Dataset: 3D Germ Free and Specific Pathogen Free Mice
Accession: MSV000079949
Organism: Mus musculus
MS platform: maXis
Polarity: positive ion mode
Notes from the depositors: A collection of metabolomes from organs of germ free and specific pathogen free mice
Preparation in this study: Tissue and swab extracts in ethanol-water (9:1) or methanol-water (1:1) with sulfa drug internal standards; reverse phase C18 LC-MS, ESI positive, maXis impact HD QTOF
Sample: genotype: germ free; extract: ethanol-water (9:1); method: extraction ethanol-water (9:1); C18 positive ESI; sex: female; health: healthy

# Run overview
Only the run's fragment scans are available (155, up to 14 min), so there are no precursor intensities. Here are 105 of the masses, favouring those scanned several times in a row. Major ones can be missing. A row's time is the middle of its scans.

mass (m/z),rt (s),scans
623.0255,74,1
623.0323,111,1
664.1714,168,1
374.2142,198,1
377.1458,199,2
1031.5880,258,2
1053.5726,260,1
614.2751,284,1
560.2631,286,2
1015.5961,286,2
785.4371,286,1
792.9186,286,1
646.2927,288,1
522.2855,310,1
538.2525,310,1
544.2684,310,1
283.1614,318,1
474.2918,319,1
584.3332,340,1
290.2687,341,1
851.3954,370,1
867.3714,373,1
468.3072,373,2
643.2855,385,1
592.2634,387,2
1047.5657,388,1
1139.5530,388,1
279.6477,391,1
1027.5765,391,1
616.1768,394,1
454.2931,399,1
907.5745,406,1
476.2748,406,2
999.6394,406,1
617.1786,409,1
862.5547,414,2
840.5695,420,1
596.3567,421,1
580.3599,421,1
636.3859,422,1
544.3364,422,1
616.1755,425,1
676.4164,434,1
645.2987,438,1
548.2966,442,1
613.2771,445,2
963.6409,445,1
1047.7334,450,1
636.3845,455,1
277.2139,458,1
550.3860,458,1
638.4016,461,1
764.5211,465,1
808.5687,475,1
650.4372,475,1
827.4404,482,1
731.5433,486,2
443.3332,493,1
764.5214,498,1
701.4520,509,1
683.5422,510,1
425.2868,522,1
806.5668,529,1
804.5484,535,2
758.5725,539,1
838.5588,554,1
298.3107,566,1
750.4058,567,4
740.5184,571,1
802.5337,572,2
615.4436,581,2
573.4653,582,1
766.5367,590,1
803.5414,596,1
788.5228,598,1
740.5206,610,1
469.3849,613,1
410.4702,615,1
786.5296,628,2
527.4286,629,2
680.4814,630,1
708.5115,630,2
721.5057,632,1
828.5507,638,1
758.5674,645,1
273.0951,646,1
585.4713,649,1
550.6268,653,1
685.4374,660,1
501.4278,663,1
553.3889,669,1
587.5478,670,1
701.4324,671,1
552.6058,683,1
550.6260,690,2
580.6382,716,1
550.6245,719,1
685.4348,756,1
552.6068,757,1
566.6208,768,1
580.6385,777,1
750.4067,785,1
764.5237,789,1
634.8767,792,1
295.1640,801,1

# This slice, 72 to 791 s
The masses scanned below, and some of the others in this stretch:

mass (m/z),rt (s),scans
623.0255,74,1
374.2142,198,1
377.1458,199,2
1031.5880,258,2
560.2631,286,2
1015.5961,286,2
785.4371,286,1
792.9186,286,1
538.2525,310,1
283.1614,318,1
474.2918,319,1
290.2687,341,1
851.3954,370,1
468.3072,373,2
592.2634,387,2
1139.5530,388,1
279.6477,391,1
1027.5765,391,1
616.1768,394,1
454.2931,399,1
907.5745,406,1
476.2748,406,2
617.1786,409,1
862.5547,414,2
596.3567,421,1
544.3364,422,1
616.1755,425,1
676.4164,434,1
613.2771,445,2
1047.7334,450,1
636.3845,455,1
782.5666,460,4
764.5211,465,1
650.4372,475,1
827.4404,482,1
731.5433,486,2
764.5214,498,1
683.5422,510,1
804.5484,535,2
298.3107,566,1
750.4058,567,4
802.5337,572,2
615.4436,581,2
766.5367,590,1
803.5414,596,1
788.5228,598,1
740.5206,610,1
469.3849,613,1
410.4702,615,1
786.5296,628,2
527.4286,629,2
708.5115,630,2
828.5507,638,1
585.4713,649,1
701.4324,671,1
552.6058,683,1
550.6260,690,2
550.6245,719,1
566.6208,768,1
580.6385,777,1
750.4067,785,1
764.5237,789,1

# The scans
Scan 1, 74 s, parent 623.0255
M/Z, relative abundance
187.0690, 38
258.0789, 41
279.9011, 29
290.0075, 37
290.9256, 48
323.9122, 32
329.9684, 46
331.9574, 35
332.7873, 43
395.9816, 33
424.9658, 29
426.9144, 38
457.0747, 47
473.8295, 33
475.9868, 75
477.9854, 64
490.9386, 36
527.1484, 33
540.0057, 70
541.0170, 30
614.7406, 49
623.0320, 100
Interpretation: Reads as inorganic or metal-containing ion.

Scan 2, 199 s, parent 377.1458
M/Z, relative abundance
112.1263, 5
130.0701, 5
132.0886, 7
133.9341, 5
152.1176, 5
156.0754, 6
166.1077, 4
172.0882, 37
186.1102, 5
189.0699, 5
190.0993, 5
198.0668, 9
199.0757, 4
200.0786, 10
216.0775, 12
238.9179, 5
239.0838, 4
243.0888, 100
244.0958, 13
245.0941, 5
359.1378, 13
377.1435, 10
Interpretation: Likely Riboflavin, Cc1cc2nc3c(=O)[nH]c(=O)nc-3n(CC(O)C(O)C(O)CO)c2cc1C (C17H20N4O6, [M+H]+). Likely class: Pteridines and derivatives.
Assigned peaks:
  377.1435: precursor
  244.0958: C14H14NO3+
  216.0775: C11H10N3O2+
  200.0786: C8H12N2O4+•
  199.0757: C13H11O2+
  198.0668: C11H8N3O+
  189.0699: C15H9+
  172.0882: C12H12O+•
  152.1176: C8H14N3+
Possible structures for C17H20N4O6 [M+H]+ (probability):
  Riboflavin, Cc1cc2nc3c(=O)[nH]c(=O)nc-3n(CC(O)C(O)C(O)CO)c2cc1C, p=72%
  Cc1cc2nc3[nH]c(=O)n(CC(O)C(O)C(O)CO)c(=O)c3nc2cc1C, p=5%
  Cc1cc(CC(O)C(O)C(O)CO)c2nc3[nH]c(=O)[nH]c(=O)c3nc2c1C, p=4%
  something else, p=19%

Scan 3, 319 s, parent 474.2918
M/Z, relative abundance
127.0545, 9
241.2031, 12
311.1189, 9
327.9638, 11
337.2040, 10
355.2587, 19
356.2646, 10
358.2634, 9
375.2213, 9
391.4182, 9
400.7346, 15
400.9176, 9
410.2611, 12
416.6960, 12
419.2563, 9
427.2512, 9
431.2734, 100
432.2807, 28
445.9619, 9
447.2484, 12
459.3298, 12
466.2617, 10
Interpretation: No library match. Formula: undetermined. Neutral losses: C2H2O to 432.2807. Small ions: 127.0545 C10H7+.

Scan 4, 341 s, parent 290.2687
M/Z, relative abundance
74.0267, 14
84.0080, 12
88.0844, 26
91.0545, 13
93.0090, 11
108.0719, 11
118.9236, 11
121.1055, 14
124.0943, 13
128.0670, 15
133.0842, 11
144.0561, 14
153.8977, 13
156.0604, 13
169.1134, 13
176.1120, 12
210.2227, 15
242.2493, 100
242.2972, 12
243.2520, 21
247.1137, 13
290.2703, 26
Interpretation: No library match. Ranked ion formulas (unconfirmed): C16H36NO3+, score 0.15. Small ions: 84.0080 C3H2NO2+.

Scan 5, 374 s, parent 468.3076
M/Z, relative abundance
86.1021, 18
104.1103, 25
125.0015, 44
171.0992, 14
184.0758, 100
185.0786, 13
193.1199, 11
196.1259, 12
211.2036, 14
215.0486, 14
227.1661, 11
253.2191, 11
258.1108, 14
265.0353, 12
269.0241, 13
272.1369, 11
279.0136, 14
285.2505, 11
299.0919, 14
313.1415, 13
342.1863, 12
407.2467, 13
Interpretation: Ion formula C22H47NO7P+; adduct and structure open.

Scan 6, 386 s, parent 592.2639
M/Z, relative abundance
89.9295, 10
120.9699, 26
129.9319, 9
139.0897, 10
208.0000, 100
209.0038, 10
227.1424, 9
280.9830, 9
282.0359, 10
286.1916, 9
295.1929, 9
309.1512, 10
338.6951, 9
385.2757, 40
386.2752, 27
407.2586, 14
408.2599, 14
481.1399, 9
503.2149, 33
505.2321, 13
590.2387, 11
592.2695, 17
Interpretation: A weak lead: LPS 22:6, C28H44NO9P, [M+Na]+. This scan alone may not settle the call.
Assigned peaks:
  592.2695: precursor
  503.2149: C25H37NaO7P+ (loss of C3H7NO2)
  407.2586: C27H35O3+
  385.2757: C25H37O3+
  227.1424: C16H19O+

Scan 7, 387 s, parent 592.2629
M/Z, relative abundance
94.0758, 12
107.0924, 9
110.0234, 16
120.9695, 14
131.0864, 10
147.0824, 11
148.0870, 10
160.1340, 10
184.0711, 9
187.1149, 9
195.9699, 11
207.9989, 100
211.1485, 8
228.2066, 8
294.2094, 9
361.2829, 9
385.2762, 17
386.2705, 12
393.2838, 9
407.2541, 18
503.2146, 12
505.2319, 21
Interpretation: Probably LPS 22:6, C28H44NO9P, as [M+Na]+. This scan alone may not settle the call.
Assigned peaks:
  503.2146: C25H37NaO7P+ (loss of C3H7NO2)
  211.1485: C16H19+
  207.9989: C3H8NNaO6P+
  160.1340: C8H18NO2+
  131.0864: C10H11+
  120.9695: C2H2O4P+
  110.0234: C5H4NO2+

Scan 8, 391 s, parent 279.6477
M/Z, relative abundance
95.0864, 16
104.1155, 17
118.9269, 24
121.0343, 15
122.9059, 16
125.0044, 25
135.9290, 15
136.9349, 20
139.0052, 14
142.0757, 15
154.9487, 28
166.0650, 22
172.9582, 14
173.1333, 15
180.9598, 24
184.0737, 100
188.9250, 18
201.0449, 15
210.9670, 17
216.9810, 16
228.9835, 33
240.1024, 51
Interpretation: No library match. Formula: undetermined.

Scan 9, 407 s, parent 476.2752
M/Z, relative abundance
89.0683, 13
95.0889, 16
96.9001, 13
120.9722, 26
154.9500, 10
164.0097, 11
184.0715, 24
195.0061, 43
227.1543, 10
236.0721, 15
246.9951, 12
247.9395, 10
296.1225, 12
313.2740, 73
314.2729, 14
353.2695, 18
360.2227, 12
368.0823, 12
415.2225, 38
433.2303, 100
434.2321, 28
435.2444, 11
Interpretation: Probably LPE 16:0, C21H44NO7P, as [M+Na]+.
Assigned peaks:
  433.2303: C19H39NaO7P+ (loss of C2H5N)
  415.2225: C19H37NaO6P+ (loss of C2H7NO)
  313.2740: C19H37O3+
  296.1225: C9H24NNaO6P+

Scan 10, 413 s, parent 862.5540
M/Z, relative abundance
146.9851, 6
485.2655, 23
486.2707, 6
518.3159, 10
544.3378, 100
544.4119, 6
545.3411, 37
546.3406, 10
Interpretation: Best ion formula, uncertain: C46H82NNaO10P+. Another ion of the same compound would help confirm this.
Assigned peaks:
  146.9851: C4H4O4P+

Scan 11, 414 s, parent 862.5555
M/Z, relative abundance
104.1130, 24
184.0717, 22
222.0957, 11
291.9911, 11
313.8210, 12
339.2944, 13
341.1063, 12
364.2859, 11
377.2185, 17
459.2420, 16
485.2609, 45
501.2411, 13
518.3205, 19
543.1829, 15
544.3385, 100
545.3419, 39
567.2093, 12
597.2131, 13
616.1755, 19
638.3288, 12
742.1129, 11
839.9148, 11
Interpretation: Best ion formula, uncertain: C46H82NNaO10P+. Another ion of the same compound would help confirm this.

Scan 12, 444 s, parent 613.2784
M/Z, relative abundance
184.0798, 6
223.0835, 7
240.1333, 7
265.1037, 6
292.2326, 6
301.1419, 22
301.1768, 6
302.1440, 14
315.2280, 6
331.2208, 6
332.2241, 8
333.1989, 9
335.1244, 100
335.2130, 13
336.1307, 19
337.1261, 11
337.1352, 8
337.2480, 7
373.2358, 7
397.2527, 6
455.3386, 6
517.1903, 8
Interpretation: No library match. Ranked ion formulas (unconfirmed): C29H45N2O10S+, score 0.09.

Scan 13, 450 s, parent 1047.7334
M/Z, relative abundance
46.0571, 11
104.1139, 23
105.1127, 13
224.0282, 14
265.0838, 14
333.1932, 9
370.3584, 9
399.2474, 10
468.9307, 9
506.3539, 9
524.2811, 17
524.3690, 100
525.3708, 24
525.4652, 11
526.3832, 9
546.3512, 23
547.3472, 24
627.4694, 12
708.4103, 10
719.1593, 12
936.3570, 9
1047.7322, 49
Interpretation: Ion formula C52H109N2O14P2+; adduct and structure open. This scan alone may not settle the call. Some main peaks are unassigned, so the spectrum may be mixed.

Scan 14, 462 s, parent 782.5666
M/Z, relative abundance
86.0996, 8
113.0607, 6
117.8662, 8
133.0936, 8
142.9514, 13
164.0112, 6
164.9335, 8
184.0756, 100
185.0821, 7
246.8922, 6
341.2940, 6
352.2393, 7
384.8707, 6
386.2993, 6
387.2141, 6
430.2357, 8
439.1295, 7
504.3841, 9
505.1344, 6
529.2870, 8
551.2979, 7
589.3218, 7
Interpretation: Ion C44H81NO8P+, likely [M+H]+ of C44H80NO8P; structure open. Likely class: Glycerophospholipids.
Assigned peaks:
  504.3841: C27H55NO5P+
  387.2141: C16H36O8P+
  184.0756: C12H10NO+
  164.0112: C4H7NO4P+

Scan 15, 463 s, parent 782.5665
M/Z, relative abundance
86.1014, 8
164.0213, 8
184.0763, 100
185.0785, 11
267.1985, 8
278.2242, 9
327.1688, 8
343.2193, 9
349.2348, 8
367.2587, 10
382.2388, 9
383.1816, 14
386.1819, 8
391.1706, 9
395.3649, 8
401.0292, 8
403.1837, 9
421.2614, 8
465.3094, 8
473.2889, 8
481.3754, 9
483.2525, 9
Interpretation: Probably PC 36:4, C44H80NO8P, as [M+H]+.
Assigned peaks:
  483.2525: C25H40O7P+
  395.3649: C29H47+
  382.2388: C24H32NO3+
  367.2587: C18H40O5P+
  184.0763: C12H10NO+

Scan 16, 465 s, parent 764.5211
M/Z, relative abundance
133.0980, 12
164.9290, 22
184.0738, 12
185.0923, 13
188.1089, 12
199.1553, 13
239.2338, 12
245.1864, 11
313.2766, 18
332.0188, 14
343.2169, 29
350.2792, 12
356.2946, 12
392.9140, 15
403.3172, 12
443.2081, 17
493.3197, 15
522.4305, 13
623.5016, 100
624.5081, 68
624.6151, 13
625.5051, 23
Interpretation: Ion formula C43H75NO8P+; adduct and structure open.

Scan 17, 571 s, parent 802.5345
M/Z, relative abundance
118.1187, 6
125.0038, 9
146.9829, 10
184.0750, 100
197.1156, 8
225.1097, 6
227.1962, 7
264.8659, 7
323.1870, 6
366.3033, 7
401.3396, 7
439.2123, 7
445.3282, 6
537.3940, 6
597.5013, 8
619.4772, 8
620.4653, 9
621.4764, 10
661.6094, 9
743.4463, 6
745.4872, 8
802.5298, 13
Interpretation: Probably PC 38:8, C46H76NO8P, as [M+H]+.
Assigned peaks:
  802.5298: precursor
  401.3396: C27H45O2+
  323.1870: C18H27O5+
  184.0750: C12H10NO+

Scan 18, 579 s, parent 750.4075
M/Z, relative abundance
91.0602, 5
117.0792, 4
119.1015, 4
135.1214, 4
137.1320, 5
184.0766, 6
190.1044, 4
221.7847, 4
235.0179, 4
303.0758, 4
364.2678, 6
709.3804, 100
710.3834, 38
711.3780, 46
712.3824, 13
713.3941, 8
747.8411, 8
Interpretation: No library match. Ranked ion formulas (unconfirmed): C39H60NO13+, score 0.12.

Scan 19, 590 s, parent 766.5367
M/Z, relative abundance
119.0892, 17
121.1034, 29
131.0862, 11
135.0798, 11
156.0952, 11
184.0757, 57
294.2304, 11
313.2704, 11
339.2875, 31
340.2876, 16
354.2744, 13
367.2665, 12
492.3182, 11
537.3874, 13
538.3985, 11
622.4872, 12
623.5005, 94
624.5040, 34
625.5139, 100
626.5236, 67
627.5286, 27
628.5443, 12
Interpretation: Ion formula C43H77NO8P+; adduct and structure open. Likely class: Glycerophospholipids.
Assigned peaks:
  626.5236: C37H73NO4P+
  339.2875: C21H39O3+
  184.0757: C12H10NO+
  135.0798: C9H11O+
  131.0862: C10H11+

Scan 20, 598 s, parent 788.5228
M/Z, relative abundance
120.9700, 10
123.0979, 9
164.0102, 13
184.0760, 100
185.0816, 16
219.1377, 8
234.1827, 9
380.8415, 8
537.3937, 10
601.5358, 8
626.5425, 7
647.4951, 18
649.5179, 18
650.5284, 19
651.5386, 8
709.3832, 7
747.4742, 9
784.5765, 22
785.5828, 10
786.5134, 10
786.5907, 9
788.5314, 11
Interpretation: Best ion formula, uncertain: C45H75NO8P+. Likely class: Glycerophospholipids.
Assigned peaks:
  788.5314: precursor
  651.5386: C43H71O4+
  649.5179: C43H69O4+
  601.5358: C43H69O+
  219.1377: C14H19O2+
  184.0760: C12H10NO+
  164.0102: C4H7NO4P+

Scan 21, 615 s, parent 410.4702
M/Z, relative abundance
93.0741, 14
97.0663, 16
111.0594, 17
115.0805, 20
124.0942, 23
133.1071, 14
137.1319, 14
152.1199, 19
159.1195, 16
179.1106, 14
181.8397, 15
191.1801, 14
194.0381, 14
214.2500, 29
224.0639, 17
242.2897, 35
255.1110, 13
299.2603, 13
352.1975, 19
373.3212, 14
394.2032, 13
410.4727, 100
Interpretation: Best ion formula, uncertain: C28H60N+. This scan alone may not settle the call. Some main peaks are unassigned, so the spectrum may be mixed.

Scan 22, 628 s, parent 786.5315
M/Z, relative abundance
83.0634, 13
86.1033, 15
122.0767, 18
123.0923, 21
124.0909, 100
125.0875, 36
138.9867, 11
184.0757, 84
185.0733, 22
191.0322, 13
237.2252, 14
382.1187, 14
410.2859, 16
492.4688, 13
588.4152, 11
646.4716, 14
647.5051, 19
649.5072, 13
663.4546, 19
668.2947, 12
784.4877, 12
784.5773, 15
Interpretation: Best ion formula, uncertain: C42H77NO10P+. This scan alone may not settle the call.

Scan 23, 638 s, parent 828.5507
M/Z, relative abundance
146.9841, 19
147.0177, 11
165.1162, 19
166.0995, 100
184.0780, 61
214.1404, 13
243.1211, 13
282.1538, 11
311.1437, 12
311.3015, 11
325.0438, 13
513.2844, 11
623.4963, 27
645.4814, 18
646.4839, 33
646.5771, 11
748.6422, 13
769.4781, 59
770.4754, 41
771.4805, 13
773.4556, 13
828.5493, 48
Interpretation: A weak lead: PC 38:6, C46H80NO8P, [M+Na]+.
Assigned peaks:
  828.5493: precursor
  770.4754: C42H70NNaO8P+ (loss of C4H10)
  769.4781: C43H71NaO8P+ (loss of C3H9N)
  325.0438: C12H15NaO7P+
  311.1437: C23H19O+
  243.1211: C10H20NaO5+
  214.1404: C9H21NNaO3+
  147.0177: C3H9NaO3P+
  146.9841: C4H4O4P+

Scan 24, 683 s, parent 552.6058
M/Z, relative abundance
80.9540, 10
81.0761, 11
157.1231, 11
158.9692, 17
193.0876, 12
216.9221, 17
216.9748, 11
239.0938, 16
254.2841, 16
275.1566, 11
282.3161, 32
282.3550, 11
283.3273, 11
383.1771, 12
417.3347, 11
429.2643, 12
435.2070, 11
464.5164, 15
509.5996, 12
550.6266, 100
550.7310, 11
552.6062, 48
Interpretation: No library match. Formula: undetermined. Neutral losses: HNCO to 509.5996. Small ions: 157.1231 C9H17O2+.

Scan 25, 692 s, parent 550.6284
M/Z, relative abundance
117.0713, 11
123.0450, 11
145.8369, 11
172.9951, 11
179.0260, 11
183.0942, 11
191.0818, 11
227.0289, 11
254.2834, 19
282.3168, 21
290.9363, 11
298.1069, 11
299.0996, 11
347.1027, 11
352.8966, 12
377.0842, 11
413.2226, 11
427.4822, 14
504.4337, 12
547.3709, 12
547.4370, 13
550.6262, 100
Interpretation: Best ion formula, uncertain: C38H80N+. Some main peaks are unassigned, so the spectrum may be mixed.

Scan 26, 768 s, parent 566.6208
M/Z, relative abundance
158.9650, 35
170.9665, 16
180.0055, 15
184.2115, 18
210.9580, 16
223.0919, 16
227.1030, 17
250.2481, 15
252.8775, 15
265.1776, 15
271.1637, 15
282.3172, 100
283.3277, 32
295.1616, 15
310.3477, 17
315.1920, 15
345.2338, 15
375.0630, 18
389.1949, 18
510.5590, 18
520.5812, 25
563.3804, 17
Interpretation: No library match. Formula: undetermined. Neutral losses: C2H6O to 520.5812, C4H8 to 510.5590.

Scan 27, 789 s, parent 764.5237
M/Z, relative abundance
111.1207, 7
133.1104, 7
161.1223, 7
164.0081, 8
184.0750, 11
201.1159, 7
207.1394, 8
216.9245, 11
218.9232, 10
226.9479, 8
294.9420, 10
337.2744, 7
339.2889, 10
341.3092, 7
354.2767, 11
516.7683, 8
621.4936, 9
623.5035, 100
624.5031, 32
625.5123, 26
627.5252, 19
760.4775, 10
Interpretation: Best ion formula, uncertain: C43H75NO8P+. Likely class: Glycerophospholipids.
Assigned peaks:
  623.5035: C41H67O4+
  354.2767: C17H41NO4P+
  339.2889: C21H39O3+
  337.2744: C21H37O3+
  184.0750: C12H10NO+

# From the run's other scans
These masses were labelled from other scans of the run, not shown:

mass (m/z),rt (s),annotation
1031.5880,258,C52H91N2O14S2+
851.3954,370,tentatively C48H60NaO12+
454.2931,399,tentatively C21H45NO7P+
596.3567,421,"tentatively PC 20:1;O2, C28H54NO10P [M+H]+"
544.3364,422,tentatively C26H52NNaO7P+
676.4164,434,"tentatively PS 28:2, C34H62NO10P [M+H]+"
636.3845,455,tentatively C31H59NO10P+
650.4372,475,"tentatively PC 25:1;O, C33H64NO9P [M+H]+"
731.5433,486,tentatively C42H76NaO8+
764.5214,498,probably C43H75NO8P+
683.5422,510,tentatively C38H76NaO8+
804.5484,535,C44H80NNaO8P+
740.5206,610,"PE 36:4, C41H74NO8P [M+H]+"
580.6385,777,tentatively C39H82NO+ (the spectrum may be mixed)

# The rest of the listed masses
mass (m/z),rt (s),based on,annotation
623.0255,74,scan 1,probably an inorganic or metal-containing ion
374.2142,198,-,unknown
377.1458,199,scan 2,"likely Riboflavin, C17H20N4O6 [M+H]+"
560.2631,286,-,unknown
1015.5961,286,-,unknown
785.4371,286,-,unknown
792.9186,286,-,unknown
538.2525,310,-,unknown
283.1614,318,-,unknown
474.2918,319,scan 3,unknown
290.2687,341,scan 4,unknown
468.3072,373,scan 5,probably C22H47NO7P+
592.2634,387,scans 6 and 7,"likely LPS 22:6, C28H44NO9P [M+Na]+"
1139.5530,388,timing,probably [2M+H]+ of the molecule that gives 592.2634 (likely LPS 22:6)
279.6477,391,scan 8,unknown
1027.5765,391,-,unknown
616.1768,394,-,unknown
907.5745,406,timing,probably [2M+H]+ of the molecule that gives 476.2748 (likely LPE 16:0)
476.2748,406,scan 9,"likely LPE 16:0, C21H44NO7P [M+Na]+"
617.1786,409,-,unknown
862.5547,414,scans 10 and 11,tentatively C46H82NNaO10P+
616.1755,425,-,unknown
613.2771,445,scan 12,unknown
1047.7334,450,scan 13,probably C52H109N2O14P2+ (the spectrum may be mixed)
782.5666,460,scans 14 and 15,"likely PC 36:4, C44H80NO8P [M+H]+"
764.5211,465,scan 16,probably C43H75NO8P+
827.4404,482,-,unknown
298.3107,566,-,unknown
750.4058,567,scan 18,unknown
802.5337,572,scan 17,"likely PC 38:8, C46H76NO8P [M+H]+"
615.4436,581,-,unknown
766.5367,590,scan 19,C43H77NO8P+
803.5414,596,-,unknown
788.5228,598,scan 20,tentatively C45H75NO8P+
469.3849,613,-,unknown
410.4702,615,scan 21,tentatively C28H60N+ (the spectrum may be mixed)
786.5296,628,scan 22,tentatively C42H77NO10P+
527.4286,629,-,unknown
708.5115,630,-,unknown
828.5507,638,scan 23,"tentatively PC 38:6, C46H80NO8P [M+Na]+"
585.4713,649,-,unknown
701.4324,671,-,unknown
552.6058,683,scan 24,unknown
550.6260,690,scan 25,tentatively C38H80N+ (the spectrum may be mixed)
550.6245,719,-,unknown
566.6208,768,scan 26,unknown
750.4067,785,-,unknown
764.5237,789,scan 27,tentatively C43H75NO8P+

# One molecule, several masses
- At 387 s, 2 masses probably come from one molecule, likely LPS 22:6 (C28H44NO9P): 592.2634 [M+Na]+ and 1139.5530 [2M+H]+.
- At 406 s, 2 masses probably come from one molecule, likely LPE 16:0 (C21H44NO7P): 476.2748 [M+Na]+ and 907.5745 [2M+H]+.